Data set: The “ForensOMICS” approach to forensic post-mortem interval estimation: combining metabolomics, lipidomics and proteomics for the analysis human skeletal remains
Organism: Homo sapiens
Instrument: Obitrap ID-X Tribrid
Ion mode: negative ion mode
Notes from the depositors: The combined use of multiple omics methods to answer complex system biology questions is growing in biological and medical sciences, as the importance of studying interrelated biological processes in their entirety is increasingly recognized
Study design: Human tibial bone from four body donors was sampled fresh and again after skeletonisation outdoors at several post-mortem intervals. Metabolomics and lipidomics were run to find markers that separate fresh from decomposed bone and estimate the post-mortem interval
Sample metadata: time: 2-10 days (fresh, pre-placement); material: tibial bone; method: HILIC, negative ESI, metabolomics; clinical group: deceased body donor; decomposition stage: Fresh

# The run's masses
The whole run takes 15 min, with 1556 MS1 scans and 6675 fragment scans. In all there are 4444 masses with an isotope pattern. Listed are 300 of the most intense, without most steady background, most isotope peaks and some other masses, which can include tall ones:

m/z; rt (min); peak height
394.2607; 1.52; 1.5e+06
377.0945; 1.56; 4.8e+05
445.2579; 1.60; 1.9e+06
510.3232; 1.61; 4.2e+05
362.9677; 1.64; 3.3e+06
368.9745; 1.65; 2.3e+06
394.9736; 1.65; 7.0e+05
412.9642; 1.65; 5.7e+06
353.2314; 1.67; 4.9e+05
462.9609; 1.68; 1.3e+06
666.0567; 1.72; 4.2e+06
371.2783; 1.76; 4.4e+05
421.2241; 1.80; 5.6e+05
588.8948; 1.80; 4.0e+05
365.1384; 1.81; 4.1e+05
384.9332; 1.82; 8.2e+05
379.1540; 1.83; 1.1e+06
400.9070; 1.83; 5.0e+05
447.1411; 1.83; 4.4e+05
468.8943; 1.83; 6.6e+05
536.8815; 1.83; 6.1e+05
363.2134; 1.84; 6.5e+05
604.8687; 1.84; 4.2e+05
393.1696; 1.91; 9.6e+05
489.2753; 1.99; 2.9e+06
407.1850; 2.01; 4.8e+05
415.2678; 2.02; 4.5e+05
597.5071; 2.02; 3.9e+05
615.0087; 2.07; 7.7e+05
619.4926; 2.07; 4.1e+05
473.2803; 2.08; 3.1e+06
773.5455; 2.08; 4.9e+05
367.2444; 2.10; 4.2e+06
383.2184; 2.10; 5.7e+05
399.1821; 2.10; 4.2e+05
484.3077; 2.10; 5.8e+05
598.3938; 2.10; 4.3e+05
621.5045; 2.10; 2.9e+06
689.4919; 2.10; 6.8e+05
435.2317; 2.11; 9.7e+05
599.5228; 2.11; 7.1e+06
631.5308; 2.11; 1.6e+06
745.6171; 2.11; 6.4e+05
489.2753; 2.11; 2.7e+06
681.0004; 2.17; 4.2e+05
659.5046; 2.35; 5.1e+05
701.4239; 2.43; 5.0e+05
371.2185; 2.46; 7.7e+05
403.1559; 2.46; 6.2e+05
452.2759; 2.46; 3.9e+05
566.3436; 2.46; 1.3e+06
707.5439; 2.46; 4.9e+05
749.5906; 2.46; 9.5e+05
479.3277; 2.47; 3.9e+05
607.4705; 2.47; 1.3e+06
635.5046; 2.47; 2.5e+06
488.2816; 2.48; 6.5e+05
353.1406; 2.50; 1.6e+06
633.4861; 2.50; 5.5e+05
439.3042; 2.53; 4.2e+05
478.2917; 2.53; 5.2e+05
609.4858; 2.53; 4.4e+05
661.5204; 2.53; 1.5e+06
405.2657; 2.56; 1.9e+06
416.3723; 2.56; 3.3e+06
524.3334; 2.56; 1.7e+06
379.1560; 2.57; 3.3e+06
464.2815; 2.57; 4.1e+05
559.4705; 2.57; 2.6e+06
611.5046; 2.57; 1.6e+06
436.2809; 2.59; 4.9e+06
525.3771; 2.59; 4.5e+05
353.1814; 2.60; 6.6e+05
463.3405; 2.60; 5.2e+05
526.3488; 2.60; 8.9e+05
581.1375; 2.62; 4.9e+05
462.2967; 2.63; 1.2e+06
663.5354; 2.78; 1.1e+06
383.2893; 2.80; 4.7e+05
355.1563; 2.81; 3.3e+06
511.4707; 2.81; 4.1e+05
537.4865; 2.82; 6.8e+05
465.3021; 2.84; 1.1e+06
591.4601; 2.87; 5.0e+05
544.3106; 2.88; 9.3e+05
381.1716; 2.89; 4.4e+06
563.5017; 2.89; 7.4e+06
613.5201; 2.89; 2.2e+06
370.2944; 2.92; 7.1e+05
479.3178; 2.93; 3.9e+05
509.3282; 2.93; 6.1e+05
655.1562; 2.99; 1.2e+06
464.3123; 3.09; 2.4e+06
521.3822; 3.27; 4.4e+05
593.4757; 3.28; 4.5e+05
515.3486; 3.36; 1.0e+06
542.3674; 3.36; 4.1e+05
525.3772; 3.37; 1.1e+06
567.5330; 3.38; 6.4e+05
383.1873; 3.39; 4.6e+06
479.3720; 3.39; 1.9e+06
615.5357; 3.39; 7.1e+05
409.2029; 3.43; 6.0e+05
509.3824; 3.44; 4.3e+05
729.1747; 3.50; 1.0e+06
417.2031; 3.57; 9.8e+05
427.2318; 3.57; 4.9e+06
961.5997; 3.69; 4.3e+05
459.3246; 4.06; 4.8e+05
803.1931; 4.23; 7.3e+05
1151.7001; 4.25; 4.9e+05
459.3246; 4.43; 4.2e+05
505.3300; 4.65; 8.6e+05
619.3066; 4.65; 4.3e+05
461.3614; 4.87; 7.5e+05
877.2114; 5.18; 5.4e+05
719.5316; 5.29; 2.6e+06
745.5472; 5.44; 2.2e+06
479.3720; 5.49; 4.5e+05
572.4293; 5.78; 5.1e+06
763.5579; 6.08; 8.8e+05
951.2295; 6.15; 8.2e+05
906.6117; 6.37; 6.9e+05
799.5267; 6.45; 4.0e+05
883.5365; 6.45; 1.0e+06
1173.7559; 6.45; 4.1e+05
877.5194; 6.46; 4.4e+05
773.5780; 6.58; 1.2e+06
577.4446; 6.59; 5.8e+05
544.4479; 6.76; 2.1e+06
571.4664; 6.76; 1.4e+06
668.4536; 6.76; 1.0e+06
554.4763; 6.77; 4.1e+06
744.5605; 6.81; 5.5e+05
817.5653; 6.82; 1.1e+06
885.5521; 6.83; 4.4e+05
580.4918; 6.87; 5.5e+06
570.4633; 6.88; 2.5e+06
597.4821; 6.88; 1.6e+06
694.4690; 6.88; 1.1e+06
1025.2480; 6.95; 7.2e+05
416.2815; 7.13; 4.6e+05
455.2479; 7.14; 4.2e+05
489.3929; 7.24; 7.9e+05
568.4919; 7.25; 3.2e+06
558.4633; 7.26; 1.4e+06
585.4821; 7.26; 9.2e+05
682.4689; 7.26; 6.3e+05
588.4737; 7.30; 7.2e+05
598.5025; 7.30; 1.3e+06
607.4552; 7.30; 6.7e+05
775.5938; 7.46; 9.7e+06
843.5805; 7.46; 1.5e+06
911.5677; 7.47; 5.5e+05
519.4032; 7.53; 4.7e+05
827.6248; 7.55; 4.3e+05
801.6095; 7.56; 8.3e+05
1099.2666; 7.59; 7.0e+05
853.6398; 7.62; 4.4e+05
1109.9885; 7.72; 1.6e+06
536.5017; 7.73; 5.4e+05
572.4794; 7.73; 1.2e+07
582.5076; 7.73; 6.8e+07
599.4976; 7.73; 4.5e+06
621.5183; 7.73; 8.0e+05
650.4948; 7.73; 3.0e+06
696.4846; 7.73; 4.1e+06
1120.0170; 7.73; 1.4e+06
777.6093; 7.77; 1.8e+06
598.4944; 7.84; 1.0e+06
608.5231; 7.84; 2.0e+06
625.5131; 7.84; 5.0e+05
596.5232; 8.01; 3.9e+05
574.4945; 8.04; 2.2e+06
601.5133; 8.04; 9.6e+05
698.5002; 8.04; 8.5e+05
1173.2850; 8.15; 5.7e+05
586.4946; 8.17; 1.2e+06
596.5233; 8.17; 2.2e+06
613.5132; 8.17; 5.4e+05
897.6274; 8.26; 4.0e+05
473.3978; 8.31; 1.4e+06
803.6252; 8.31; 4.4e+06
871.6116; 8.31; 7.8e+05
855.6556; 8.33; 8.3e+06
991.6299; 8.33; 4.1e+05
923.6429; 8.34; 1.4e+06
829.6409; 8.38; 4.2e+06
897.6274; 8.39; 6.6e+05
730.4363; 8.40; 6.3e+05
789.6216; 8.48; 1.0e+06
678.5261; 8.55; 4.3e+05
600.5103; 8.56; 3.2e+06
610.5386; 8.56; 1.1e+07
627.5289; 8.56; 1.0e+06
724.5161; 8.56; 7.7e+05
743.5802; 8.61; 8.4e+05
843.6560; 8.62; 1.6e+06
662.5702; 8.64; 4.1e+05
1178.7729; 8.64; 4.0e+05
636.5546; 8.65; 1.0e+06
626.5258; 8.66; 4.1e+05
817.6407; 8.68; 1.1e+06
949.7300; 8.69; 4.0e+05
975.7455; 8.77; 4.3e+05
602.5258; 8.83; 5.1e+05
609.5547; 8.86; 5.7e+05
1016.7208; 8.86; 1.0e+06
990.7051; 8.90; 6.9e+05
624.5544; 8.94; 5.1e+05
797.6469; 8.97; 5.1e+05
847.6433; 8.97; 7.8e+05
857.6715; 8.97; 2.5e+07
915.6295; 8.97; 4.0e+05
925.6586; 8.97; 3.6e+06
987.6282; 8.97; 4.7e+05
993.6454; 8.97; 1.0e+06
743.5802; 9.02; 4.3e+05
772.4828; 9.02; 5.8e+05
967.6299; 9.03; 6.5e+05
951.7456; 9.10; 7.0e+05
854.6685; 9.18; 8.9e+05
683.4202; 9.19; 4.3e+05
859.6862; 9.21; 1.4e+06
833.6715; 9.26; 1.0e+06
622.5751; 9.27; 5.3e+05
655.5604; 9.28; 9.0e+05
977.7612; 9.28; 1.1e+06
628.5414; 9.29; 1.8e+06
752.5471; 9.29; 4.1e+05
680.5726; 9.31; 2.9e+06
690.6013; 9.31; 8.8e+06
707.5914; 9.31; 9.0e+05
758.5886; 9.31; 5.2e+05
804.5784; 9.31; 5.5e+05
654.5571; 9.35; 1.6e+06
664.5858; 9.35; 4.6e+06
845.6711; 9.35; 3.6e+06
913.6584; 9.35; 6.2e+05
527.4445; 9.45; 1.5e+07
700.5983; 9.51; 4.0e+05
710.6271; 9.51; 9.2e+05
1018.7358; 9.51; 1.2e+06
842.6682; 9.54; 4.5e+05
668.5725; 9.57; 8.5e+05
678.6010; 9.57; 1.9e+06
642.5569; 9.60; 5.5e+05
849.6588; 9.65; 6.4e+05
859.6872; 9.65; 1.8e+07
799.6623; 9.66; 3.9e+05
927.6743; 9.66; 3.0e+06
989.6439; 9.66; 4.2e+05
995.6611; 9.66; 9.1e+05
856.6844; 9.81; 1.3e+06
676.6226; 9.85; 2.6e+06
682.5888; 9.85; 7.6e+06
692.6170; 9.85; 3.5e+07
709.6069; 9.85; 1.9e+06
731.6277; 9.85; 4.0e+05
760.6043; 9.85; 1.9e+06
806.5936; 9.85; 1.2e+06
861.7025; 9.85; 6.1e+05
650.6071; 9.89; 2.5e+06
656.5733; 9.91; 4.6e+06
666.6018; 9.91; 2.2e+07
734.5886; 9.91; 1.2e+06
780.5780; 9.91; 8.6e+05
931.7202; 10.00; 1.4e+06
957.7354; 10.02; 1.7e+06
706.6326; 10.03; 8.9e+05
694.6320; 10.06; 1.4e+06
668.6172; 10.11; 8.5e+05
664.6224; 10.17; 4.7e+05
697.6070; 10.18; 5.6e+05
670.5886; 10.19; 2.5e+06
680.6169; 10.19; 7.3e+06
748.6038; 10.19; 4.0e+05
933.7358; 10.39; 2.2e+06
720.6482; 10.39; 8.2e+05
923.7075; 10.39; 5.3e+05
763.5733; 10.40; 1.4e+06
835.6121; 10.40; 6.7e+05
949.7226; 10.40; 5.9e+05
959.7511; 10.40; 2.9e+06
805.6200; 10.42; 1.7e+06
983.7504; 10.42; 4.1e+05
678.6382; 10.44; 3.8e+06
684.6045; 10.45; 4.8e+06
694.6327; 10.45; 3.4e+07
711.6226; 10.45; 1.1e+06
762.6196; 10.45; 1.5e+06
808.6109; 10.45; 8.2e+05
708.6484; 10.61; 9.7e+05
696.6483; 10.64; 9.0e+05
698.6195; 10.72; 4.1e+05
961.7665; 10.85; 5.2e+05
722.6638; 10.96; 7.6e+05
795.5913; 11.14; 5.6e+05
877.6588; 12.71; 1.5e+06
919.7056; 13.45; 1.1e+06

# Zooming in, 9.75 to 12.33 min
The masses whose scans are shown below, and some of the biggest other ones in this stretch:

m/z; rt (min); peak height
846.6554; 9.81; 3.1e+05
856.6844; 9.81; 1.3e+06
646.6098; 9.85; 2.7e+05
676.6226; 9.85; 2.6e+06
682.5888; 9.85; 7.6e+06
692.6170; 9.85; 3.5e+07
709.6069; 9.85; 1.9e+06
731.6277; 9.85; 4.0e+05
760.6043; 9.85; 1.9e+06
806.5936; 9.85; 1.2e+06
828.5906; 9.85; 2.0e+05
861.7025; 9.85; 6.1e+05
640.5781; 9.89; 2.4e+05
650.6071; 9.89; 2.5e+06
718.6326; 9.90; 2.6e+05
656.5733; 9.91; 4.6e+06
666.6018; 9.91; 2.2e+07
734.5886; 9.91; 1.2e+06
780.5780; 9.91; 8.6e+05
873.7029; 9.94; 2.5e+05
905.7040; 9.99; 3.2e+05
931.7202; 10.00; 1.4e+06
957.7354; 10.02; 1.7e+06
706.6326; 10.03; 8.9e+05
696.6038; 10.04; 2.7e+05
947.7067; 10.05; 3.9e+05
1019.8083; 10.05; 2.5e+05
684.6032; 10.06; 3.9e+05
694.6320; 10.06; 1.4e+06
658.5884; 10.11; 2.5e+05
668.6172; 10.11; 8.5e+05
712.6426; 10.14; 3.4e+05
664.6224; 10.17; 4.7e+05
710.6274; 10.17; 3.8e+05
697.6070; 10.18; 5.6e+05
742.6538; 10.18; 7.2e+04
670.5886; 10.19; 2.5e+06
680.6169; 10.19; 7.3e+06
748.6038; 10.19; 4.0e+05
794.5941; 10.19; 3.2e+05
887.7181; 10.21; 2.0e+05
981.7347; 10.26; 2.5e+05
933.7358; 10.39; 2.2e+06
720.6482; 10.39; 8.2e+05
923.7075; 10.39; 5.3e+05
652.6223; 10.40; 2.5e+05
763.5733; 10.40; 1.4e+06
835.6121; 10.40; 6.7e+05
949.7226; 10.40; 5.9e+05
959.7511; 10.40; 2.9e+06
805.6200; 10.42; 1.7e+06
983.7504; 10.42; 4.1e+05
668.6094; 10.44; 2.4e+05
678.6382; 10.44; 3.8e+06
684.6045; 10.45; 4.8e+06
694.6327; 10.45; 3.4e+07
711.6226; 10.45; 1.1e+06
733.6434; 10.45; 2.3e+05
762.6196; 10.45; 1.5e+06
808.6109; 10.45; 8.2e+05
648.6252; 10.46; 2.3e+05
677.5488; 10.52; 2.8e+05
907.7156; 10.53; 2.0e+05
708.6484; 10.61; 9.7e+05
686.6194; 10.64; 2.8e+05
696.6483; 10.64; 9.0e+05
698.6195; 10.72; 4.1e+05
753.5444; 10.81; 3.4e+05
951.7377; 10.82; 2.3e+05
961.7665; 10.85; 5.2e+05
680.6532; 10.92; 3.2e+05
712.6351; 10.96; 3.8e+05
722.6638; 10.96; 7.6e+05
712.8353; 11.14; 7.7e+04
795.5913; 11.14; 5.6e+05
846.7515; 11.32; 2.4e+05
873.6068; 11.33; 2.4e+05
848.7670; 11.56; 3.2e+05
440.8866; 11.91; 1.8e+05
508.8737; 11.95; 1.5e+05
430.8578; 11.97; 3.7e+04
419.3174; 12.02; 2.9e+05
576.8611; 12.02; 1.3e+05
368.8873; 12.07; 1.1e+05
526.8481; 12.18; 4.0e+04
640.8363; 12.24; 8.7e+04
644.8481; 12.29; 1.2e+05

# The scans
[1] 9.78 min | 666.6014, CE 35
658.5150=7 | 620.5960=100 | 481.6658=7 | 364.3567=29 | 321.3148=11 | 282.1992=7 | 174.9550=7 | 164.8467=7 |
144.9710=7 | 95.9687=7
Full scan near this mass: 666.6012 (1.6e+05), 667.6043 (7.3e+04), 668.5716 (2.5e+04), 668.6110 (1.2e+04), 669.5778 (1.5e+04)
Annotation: Composition C41H80NO5-; not identified further. (p = 1.00). Class: Sphingolipids.
Assigned peaks:
- 321.3148 C22H41O-
- 364.3567 C24H46NO-
- 620.5960 C40H78NO3-

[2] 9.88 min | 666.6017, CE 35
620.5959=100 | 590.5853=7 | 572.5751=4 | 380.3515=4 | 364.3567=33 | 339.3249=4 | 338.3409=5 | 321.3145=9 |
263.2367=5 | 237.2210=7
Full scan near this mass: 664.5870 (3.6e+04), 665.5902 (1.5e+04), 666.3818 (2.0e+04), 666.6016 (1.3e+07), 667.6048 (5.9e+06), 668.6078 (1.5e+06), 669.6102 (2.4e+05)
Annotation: Composition C41H80NO5-; not identified further. (p = 1.00). Class: Sphingolipids.
Assigned peaks:
- 237.2210 C16H29O-
- 263.2367 C18H31O-
- 321.3145 C22H41O-
- 338.3409 C22H44NO-
- 339.3249 C22H43O2-
- 364.3567 C24H46NO-
- 572.5751 C39H74NO-
- 590.5853 C39H76NO2-
- 620.5959 C40H78NO3-

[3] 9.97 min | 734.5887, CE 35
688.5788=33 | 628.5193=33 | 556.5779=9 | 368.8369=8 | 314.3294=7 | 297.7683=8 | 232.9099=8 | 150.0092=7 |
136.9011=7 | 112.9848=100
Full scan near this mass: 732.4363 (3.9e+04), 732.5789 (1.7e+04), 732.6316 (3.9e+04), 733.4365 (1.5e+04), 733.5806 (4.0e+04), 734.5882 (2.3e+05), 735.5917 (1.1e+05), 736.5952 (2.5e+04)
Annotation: Comes out with scan 1, and the two masses fit one molecule, C40H79NO3, as [M+HCOO]- there and [M+HCOO+HCOONa]- here. That would make the ion C42H81NNaO7-.
Assigned peaks:
- 112.9848 C2H2NaO4-
- 628.5193 C36H70NO7-
- 688.5788 C41H79NNaO5-

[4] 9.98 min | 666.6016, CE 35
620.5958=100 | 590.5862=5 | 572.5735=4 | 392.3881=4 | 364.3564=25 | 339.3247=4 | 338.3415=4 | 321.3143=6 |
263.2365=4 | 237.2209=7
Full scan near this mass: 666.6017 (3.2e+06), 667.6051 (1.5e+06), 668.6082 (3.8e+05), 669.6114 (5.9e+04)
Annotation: Composition C41H80NO5-; not identified further. (p = 1.00).
Assigned peaks:
- 237.2209 C16H29O-
- 263.2365 C18H31O-
- 321.3143 C22H41O-
- 338.3415 C22H44NO-
- 364.3564 C24H46NO-
- 590.5862 C39H76NO2-
- 620.5958 C40H78NO3-

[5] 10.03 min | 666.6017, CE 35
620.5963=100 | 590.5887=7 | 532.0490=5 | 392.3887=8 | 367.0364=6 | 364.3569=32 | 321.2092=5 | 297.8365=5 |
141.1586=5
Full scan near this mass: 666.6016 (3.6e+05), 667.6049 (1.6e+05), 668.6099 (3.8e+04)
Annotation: Composition C41H80NO5-; not identified further. (p = 1.00). Class: Sphingolipids.
Assigned peaks:
- 364.3569 C24H46NO-
- 392.3887 C26H50NO-
- 590.5887 C39H76NO2-
- 620.5963 C40H78NO3-

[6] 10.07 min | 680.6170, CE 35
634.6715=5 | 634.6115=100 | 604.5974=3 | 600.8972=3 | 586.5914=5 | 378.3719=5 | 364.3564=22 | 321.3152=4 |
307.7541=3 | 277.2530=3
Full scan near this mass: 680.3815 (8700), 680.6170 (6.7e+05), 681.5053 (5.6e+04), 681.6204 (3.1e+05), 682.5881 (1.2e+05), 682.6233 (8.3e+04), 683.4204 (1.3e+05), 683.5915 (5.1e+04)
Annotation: Composition C42H82NO5-; not identified further. (p = 1.00). Class: Sphingolipids.
Assigned peaks:
- 321.3152 C22H41O-
- 364.3564 C24H46NO-
- 378.3719 C25H48NO-
- 586.5914 C40H76NO-
- 634.6115 C41H80NO3-

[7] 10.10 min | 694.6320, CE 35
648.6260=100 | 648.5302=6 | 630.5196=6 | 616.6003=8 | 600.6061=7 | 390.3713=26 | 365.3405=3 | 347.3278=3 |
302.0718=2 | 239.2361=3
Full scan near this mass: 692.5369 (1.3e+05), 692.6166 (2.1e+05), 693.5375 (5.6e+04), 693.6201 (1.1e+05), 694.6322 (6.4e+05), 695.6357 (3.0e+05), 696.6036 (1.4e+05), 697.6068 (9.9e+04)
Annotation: Composition C43H84NO5-; not identified further. (p = 1.00). Class: Sphingolipids.
Assigned peaks:
- 390.3713 C26H48NO-
- 600.6061 C41H78NO-
- 616.6003 C41H78NO2-
- 648.6260 C42H82NO3-

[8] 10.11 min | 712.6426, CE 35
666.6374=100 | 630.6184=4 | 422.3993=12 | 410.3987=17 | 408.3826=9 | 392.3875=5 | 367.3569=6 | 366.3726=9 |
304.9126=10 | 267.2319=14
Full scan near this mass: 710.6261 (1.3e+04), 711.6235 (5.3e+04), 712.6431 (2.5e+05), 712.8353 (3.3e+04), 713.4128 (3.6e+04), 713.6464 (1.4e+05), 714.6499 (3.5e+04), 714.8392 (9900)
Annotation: Composition C43H86NO6-; not identified further. (p = 1.00). Class: Sphingolipids.
Assigned peaks:
- 267.2319 C17H31O2-
- 366.3726 C24H48NO-
- 367.3569 C24H47O2-
- 392.3875 C26H50NO-
- 408.3826 C26H50NO2-
- 410.3987 C26H52NO2-
- 422.3993 C27H52NO2-
- 630.6184 C42H80NO2-
- 666.6374 C42H84NO4-

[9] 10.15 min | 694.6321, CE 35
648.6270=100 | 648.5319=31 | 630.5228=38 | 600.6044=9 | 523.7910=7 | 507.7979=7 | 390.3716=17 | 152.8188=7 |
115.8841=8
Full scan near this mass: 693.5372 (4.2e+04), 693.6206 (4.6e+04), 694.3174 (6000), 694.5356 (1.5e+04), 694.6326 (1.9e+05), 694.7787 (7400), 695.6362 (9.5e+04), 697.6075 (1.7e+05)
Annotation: Composition C43H84NO5-; not identified further. (p = 0.99). Class: Sphingolipids.
Assigned peaks:
- 390.3716 C26H48NO-
- 600.6044 C41H78NO-
- 648.6270 C42H82NO3-

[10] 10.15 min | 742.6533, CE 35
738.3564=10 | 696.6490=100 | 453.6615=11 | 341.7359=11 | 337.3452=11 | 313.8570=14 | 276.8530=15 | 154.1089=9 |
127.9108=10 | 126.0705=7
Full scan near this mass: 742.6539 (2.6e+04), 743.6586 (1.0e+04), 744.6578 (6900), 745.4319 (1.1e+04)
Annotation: Composition C44H88NO7-; not identified further. (p = 0.90). Class: Sphingolipids.
Assigned peaks:
- 337.3452 C23H45O-
- 696.6490 C43H86NO5-

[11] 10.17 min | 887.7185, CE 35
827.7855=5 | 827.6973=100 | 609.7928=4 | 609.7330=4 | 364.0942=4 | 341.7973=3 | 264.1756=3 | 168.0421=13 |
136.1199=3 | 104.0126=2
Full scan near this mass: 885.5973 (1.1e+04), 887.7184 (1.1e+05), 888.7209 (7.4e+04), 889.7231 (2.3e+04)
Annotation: Lipid: SM 44:1;O2 (C49H99N2O6P, [M+HCOO]-).
Assigned peaks:
- 168.0421 C4H11NO4P-
- 827.6973 C48H96N2O6P-

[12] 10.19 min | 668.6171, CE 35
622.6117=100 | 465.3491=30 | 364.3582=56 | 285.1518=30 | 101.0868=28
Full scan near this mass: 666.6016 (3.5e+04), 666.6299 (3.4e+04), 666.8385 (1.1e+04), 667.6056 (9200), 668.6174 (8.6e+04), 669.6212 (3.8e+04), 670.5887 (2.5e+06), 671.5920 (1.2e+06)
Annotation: Composition C41H82NO5-; not identified further. (p = 0.91). Class: Sphingolipids.
Assigned peaks:
- 364.3582 C24H46NO-
- 622.6117 C40H80NO3-

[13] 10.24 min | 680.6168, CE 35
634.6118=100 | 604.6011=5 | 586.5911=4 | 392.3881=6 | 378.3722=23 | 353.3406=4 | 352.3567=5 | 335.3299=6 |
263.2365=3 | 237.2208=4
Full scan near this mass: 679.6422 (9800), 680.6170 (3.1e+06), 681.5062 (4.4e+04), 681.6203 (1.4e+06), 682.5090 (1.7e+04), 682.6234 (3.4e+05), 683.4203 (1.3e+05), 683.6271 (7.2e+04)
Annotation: Composition C42H82NO5-; not identified further. (p = 1.00).
Assigned peaks:
- 237.2208 C16H29O-
- 335.3299 C23H43O-
- 352.3567 C23H46NO-
- 378.3722 C25H48NO-
- 392.3881 C26H50NO-
- 586.5911 C40H76NO-
- 604.6011 C40H78NO2-
- 634.6118 C41H80NO3-

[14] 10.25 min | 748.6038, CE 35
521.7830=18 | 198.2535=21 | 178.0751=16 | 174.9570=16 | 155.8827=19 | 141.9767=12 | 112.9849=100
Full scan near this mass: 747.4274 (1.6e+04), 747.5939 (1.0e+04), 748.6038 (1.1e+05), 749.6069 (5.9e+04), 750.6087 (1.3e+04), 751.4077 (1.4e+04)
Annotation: Appears at about the same time as scan 6, and the two masses fit one molecule, C41H81NO3, as [M+HCOO]- there and [M+HCOO+HCOONa]- here. The ion is then C43H83NNaO7-.
Assigned peaks:
- 112.9849 C2H2NaO4-

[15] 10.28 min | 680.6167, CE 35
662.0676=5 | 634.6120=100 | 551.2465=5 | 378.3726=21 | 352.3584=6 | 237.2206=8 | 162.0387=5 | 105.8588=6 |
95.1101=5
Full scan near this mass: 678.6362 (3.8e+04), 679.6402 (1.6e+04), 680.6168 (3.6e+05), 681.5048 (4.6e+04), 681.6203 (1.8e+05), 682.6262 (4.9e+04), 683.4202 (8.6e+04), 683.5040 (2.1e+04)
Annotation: Composition C42H82NO5-; not identified further. (p = 1.00). Class: Sphingolipids.
Assigned peaks:
- 162.0387 C5H8NO5-
- 237.2206 C16H29O-
- 352.3584 C23H46NO-
- 378.3726 C25H48NO-
- 634.6120 C41H80NO3-

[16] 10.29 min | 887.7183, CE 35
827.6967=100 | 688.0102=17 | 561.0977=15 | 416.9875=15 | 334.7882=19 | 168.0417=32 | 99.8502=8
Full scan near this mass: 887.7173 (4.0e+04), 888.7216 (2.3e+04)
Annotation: SM 44:1;O2, C49H99N2O6P, [M+HCOO]-; sphingomyelin by its class-specific fragments. Sum composition; the individual chains are not resolved.
Assigned peaks:
- 168.0417 C4H11NO4P-
- 827.6967 C48H96N2O6P-

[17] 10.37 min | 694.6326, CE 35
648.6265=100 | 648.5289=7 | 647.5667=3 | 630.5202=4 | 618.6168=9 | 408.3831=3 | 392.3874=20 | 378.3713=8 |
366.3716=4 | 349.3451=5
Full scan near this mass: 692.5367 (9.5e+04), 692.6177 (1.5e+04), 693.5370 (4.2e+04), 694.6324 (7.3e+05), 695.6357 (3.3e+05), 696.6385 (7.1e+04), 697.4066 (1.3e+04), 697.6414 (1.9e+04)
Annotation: Composition C43H84NO5-; not identified further. (p = 1.00). Class: Sphingolipids.
Assigned peaks:
- 349.3451 C24H45O-
- 366.3716 C24H48NO-
- 378.3713 C25H48NO-
- 392.3874 C26H50NO-
- 618.6168 C41H80NO2-
- 648.6265 C42H82NO3-

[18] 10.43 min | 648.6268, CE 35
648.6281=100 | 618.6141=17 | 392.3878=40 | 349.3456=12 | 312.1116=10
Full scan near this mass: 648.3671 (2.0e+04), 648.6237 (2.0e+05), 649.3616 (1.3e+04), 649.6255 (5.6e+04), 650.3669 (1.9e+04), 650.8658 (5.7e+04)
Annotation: Comes out with scan 17, and together they fit one molecule, C42H83NO3, as [M+HCOO]- there and [M-H]- here. Probably Cer 42:1;O2, C42H83NO3, as [M-H]-. (p = 0.72).
Assigned peaks:
- 349.3456 C24H45O-
- 392.3878 C26H50NO-
- 618.6141 C41H80NO2-
- 648.6281 C42H82NO3- precursor

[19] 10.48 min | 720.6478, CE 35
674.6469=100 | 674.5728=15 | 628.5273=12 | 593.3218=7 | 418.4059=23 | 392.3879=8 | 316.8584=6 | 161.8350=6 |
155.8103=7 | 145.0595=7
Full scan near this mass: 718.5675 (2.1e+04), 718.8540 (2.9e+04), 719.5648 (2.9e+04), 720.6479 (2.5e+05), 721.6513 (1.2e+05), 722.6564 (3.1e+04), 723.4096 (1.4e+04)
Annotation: Lipid Cer 44:2;O2 (C44H85NO3, [M+HCOO]-); chains and positions are not fixed. (p = 0.90).
Assigned peaks:
- 392.3879 C26H50NO-
- 418.4059 C28H52NO-
- 674.6469 C44H84NO3-

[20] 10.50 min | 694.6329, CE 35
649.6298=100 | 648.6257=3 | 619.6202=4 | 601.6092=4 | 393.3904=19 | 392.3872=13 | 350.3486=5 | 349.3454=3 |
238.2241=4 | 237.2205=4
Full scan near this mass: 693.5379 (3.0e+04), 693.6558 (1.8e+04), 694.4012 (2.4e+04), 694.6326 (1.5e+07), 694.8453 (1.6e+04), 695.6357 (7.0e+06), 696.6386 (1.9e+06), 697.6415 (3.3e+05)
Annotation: Elutes with scan 18, and together they fit one molecule, C42H83NO3, as [M-H]- there and [M+HCOO]- here. That would make the ion C43H84NO5-.
Assigned peaks:
- 237.2205 C16H29O-
- 392.3872 C26H50NO-

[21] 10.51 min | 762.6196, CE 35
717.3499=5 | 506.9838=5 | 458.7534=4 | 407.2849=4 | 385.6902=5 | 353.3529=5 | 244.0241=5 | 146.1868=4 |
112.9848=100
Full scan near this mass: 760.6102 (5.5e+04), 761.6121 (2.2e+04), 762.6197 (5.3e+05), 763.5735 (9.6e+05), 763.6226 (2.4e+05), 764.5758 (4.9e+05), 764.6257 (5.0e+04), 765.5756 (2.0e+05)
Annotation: Comes out with scan 18, and together they fit one molecule, C42H83NO3, as [M-H]- there and [M+CF3COO]- here. Going by this scan only: Composition C44H85NNaO7-; not identified further. This ion alone may not settle the call. (p = 0.92).
Assigned peaks:
- 112.9848 C2H2NaO4-

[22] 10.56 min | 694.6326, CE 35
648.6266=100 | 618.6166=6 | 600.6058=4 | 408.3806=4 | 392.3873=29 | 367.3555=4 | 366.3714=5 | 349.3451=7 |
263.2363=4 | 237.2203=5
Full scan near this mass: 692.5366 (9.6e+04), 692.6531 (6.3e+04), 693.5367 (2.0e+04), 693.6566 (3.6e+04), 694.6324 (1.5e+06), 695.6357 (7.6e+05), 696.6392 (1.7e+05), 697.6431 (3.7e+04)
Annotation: Comes out with scan 18, and the two masses fit one molecule, C42H83NO3, as [M-H]- there and [M+HCOO]- here. So this ion is probably C43H84NO5-.
Assigned peaks:
- 237.2203 C16H29O-
- 349.3451 C24H45O-
- 366.3714 C24H48NO-
- 392.3873 C26H50NO-
- 600.6058 C41H78NO-
- 618.6166 C41H80NO2-
- 648.6266 C42H82NO3-

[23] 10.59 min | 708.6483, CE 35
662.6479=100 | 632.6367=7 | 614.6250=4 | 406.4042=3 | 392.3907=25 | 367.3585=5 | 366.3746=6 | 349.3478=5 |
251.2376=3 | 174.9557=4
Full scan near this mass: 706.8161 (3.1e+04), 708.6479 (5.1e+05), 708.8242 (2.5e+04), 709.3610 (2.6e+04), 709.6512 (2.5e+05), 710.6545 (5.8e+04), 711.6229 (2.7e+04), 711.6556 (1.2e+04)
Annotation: C44H86NO5-; most likely C43H85NO3 as [M+HCOO]-. No structure assigned. (p = 0.99). Class: Sphingolipids.
Assigned peaks:
- 349.3478 C24H45O-
- 366.3746 C24H48NO-
- 367.3585 C24H47O2-
- 392.3907 C26H50NO-
- 632.6367 C42H82NO2-
- 662.6479 C43H84NO3-

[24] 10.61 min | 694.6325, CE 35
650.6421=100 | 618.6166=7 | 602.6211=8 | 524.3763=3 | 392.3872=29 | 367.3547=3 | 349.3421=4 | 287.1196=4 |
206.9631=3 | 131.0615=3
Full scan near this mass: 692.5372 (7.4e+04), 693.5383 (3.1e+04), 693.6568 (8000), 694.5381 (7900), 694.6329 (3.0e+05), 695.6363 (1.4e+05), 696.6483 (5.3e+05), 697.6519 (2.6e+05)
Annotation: Elutes with scan 18, and together they fit one molecule, C42H83NO3, as [M-H]- there and [M+HCOO]- here. So this ion is probably C43H84NO5-.
Assigned peaks:
- 392.3872 C26H50NO-
- 602.6211 C41H80NO-
- 618.6166 C41H80NO2-
- 650.6421 C42H84NO3-

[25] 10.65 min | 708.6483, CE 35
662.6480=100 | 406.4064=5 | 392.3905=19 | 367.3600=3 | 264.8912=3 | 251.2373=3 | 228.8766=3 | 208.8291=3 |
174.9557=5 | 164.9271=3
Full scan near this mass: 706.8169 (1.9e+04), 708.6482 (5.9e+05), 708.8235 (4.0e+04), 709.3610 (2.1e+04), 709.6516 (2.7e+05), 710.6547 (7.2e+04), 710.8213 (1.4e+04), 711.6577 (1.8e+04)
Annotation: C44H86NO5-; most likely C43H85NO3 as [M+HCOO]-. No structure assigned. (p = 0.97). Class: Sphingolipids.
Assigned peaks:
- 392.3905 C26H50NO-
- 406.4064 C27H52NO-
- 662.6480 C43H84NO3-

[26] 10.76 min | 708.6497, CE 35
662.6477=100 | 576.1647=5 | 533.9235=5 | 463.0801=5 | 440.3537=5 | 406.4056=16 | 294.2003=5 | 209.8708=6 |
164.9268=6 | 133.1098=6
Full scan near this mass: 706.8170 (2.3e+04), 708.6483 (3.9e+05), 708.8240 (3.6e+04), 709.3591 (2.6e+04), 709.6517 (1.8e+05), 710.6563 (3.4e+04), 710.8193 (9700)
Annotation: C44H86NO5-; most likely C43H85NO3 as [M+HCOO]-. No structure assigned. (p = 0.94). Class: Sphingolipids.
Assigned peaks:
- 406.4056 C27H52NO-
- 662.6477 C43H84NO3-

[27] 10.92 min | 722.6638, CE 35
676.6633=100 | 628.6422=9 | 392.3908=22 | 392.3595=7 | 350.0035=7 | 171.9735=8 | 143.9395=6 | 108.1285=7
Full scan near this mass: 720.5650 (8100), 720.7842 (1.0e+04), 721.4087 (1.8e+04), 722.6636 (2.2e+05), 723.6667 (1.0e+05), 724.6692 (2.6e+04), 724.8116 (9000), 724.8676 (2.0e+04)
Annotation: C45H88NO5-; most likely C44H87NO3 as [M+HCOO]-. No structure assigned. (p = 0.94). Class: Sphingolipids.
Assigned peaks:
- 392.3908 C26H50NO-
- 628.6422 C43H82NO-
- 676.6633 C44H86NO3-

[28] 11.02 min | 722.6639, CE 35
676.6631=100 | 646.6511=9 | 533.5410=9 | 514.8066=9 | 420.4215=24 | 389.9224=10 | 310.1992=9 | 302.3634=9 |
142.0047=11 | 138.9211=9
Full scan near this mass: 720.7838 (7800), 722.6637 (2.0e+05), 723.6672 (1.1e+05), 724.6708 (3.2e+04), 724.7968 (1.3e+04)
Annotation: C45H88NO5-; most likely C44H87NO3 as [M+HCOO]-. No structure assigned. (p = 0.93). Class: Sphingolipids.
Assigned peaks:
- 310.1992 C17H28NO4-
- 420.4215 C28H54NO-
- 646.6511 C43H84NO2-
- 676.6631 C44H86NO3-

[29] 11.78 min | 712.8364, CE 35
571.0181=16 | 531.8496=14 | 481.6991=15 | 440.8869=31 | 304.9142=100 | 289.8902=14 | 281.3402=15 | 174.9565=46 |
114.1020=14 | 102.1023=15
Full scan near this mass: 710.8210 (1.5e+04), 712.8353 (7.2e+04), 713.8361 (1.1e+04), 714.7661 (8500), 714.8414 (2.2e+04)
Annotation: Formula: undetermined. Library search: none.

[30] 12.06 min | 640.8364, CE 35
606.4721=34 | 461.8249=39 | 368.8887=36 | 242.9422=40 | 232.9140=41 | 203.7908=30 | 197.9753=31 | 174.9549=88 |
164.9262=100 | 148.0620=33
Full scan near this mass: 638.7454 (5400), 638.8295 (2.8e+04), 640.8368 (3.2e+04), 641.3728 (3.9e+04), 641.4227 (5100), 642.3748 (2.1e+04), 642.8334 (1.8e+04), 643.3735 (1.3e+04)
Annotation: Likely inorganic or metal-containing ion. (p = 0.80) The spectrum may be mixed.

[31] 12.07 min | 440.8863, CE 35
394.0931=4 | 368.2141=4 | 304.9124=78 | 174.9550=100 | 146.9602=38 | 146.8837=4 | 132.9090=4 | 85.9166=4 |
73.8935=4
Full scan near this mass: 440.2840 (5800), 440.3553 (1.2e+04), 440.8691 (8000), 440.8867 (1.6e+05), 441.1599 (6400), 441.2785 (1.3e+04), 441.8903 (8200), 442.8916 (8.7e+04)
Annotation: Likely inorganic or metal-containing ion. This scan alone may not settle the call. (p = 0.78)

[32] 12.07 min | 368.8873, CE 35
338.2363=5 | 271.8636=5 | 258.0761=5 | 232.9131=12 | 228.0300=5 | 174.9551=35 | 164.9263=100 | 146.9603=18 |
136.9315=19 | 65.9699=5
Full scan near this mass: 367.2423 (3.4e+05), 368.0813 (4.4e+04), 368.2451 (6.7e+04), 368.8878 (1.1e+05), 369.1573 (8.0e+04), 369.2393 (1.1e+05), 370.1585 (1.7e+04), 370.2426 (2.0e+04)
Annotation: Likely inorganic or metal-containing ion. (p = 0.80) The spectrum may be mixed.

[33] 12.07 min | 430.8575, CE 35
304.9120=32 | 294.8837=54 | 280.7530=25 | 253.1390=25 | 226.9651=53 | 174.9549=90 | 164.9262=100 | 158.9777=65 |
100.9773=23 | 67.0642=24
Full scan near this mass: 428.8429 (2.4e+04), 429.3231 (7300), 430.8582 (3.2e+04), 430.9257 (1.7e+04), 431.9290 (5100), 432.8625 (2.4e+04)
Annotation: Likely inorganic or metal-containing ion. (p = 0.80)

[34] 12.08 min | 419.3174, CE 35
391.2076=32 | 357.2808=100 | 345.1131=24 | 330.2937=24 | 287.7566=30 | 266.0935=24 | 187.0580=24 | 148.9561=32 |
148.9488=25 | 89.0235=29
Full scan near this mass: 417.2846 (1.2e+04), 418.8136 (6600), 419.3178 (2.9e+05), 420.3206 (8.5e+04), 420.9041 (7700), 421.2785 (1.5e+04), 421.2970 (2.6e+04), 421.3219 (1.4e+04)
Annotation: Formula: undetermined. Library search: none.

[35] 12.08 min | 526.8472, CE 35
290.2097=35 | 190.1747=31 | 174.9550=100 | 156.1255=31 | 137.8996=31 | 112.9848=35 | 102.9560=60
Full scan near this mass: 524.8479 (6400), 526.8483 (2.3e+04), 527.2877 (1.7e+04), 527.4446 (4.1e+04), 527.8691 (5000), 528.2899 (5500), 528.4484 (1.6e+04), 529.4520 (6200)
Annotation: Likely inorganic or metal-containing ion. (p = 0.65) The spectrum may be mixed.

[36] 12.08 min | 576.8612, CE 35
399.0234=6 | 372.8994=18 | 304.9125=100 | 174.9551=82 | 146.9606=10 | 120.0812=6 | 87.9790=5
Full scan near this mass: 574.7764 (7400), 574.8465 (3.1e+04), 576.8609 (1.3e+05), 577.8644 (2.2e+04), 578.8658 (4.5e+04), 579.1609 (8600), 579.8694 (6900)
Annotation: Likely inorganic or metal-containing ion. (p = 0.80)

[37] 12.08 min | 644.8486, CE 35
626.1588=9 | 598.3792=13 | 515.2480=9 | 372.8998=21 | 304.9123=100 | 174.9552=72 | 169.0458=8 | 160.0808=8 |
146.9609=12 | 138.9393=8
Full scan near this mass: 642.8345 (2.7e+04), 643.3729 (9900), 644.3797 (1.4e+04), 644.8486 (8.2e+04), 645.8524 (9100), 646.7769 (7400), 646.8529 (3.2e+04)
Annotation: Likely inorganic or metal-containing ion. (p = 0.80)

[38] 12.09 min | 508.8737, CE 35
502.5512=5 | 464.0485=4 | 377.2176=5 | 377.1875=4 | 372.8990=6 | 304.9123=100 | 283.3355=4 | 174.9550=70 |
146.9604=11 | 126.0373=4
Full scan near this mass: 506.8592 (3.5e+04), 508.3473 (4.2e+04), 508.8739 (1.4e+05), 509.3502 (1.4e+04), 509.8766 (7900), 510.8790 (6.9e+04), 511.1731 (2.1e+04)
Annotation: Likely inorganic or metal-containing ion. (p = 0.80)

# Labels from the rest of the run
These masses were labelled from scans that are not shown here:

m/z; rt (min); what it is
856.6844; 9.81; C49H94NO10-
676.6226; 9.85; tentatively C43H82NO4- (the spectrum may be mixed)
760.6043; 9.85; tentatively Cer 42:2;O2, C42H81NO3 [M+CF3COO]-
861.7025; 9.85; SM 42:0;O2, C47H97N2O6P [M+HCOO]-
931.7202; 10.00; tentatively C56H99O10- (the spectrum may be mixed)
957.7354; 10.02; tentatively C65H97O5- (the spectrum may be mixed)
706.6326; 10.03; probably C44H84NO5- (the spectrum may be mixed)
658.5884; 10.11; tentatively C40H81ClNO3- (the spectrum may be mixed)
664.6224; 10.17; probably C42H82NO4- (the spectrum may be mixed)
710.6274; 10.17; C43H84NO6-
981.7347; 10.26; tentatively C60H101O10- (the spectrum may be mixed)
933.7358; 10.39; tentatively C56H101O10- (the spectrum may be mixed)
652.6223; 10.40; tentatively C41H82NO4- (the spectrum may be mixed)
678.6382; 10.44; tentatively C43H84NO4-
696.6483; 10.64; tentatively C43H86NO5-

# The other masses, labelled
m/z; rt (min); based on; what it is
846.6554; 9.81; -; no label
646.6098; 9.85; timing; probably [M-H]- of the molecule that gives 760.6043 (tentatively Cer 42:2;O2)
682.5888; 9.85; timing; probably [M+Cl]- of the molecule that gives 760.6043 (tentatively Cer 42:2;O2)
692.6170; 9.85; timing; probably [M+HCOO]- of the molecule that gives 760.6043 (tentatively Cer 42:2;O2)
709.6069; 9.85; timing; probably [M+NO3]- of the molecule that gives 760.6043 (tentatively Cer 42:2;O2)
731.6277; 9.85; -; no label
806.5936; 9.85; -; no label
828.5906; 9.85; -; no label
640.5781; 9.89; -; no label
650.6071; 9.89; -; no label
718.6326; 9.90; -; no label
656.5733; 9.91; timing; probably [M+Cl]- of the molecule that gives 666.6018 (C40H79NO3)
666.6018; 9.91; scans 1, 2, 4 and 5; C41H80NO5-, which with 656.5733 and 734.5886 fits [M+HCOO]- of C40H79NO3
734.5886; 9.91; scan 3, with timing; probably [M+HCOO+HCOONa]- of the molecule that gives 666.6018 (C40H79NO3)
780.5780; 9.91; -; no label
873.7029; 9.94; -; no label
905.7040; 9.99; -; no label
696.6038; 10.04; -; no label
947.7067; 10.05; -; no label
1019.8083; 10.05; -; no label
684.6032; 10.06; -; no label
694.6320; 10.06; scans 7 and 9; C43H84NO5-
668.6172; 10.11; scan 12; C41H82NO5-
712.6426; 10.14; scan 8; C43H86NO6-
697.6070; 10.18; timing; probably [M+NO3]- of the molecule that gives 680.6169 (C41H81NO3)
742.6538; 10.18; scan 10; C44H88NO7-
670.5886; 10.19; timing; probably [M+Cl]- of the molecule that gives 680.6169 (C41H81NO3)
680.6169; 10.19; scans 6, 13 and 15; C42H82NO5-, which with 670.5886, 697.6070 and 748.6038 fits [M+HCOO]- of C41H81NO3
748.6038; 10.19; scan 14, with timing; probably [M+HCOO+HCOONa]- of the molecule that gives 680.6169 (C41H81NO3)
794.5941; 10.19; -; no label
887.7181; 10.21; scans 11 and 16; SM 44:1;O2, C49H99N2O6P [M+HCOO]-
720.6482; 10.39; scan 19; Cer 44:2;O2, C44H85NO3 [M+HCOO]-
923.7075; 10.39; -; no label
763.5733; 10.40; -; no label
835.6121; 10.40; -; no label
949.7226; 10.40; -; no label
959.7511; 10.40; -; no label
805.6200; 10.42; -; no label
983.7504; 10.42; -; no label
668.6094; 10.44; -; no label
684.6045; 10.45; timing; probably [M+Cl]- of the molecule that gives 648.6252 (likely Cer 42:1;O2)
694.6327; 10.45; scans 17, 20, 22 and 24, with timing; probably [M+HCOO]- of the molecule that gives 648.6252 (likely Cer 42:1;O2)
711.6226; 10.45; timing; probably [M+NO3]- of the molecule that gives 648.6252 (likely Cer 42:1;O2)
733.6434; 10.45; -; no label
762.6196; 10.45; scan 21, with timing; probably C44H85NNaO7-, though it may just be [M+CF3COO]- of the molecule that gives 648.6252 (likely Cer 42:1;O2)
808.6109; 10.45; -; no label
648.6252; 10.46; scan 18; likely Cer 42:1;O2, C42H83NO3 [M-H]-
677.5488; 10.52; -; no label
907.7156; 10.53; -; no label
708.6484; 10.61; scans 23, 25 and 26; probably C43H85NO3 [M+HCOO]-
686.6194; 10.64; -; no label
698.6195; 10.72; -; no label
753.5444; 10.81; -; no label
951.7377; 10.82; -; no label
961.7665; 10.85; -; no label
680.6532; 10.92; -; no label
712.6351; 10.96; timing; probably [M+Cl]- of the molecule that gives 722.6638 (C44H87NO3)
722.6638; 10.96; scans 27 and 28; probably C44H87NO3 [M+HCOO]-
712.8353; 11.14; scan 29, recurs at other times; no label (perhaps background, or a peak's tail)
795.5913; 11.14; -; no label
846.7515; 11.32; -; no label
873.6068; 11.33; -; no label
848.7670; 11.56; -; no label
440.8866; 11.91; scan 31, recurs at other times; probably an inorganic or metal-containing ion (perhaps background, or a peak's tail)
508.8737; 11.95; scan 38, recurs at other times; probably an inorganic or metal-containing ion (perhaps background, or a peak's tail)
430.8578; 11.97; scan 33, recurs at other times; probably an inorganic or metal-containing ion (perhaps background, or a peak's tail)
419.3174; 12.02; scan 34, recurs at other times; no label (perhaps background, or a peak's tail)
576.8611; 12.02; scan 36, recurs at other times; probably an inorganic or metal-containing ion (perhaps background, or a peak's tail)
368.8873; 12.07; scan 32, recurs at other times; probably an inorganic or metal-containing ion (perhaps background, or a peak's tail)
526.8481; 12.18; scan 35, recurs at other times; probably an inorganic or metal-containing ion (perhaps background, or a peak's tail)
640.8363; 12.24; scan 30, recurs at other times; probably an inorganic or metal-containing ion (perhaps background, or a peak's tail)
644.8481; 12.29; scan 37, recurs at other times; probably an inorganic or metal-containing ion (perhaps background, or a peak's tail)

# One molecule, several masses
- At 9.85 min, 5 masses probably come from one molecule, tentatively Cer 42:2;O2 (C42H81NO3): 760.6043 [M+CF3COO]-, 646.6098 [M-H]-, 692.6170 [M+HCOO]-, 682.5888 [M+Cl]- and 709.6069 [M+NO3]-.
- At 9.91 min, 3 masses probably come from one molecule, C40H79NO3: 666.6018 [M+HCOO]-, 656.5733 [M+Cl]- and 734.5886 [M+HCOO+HCOONa]-.
- At 10.19 min, 4 masses probably come from one molecule, C41H81NO3: 680.6169 [M+HCOO]-, 670.5886 [M+Cl]-, 697.6070 [M+NO3]- and 748.6038 [M+HCOO+HCOONa]-.
- At 10.46 min, 4 masses probably come from one molecule, likely Cer 42:1;O2 (C42H83NO3): 648.6252 [M-H]-, 694.6327 [M+HCOO]-, 684.6045 [M+Cl]- and 711.6226 [M+NO3]-.
- At 10.96 min, 2 masses probably come from one molecule, C44H87NO3: 722.6638 [M+HCOO]- and 712.6351 [M+Cl]-.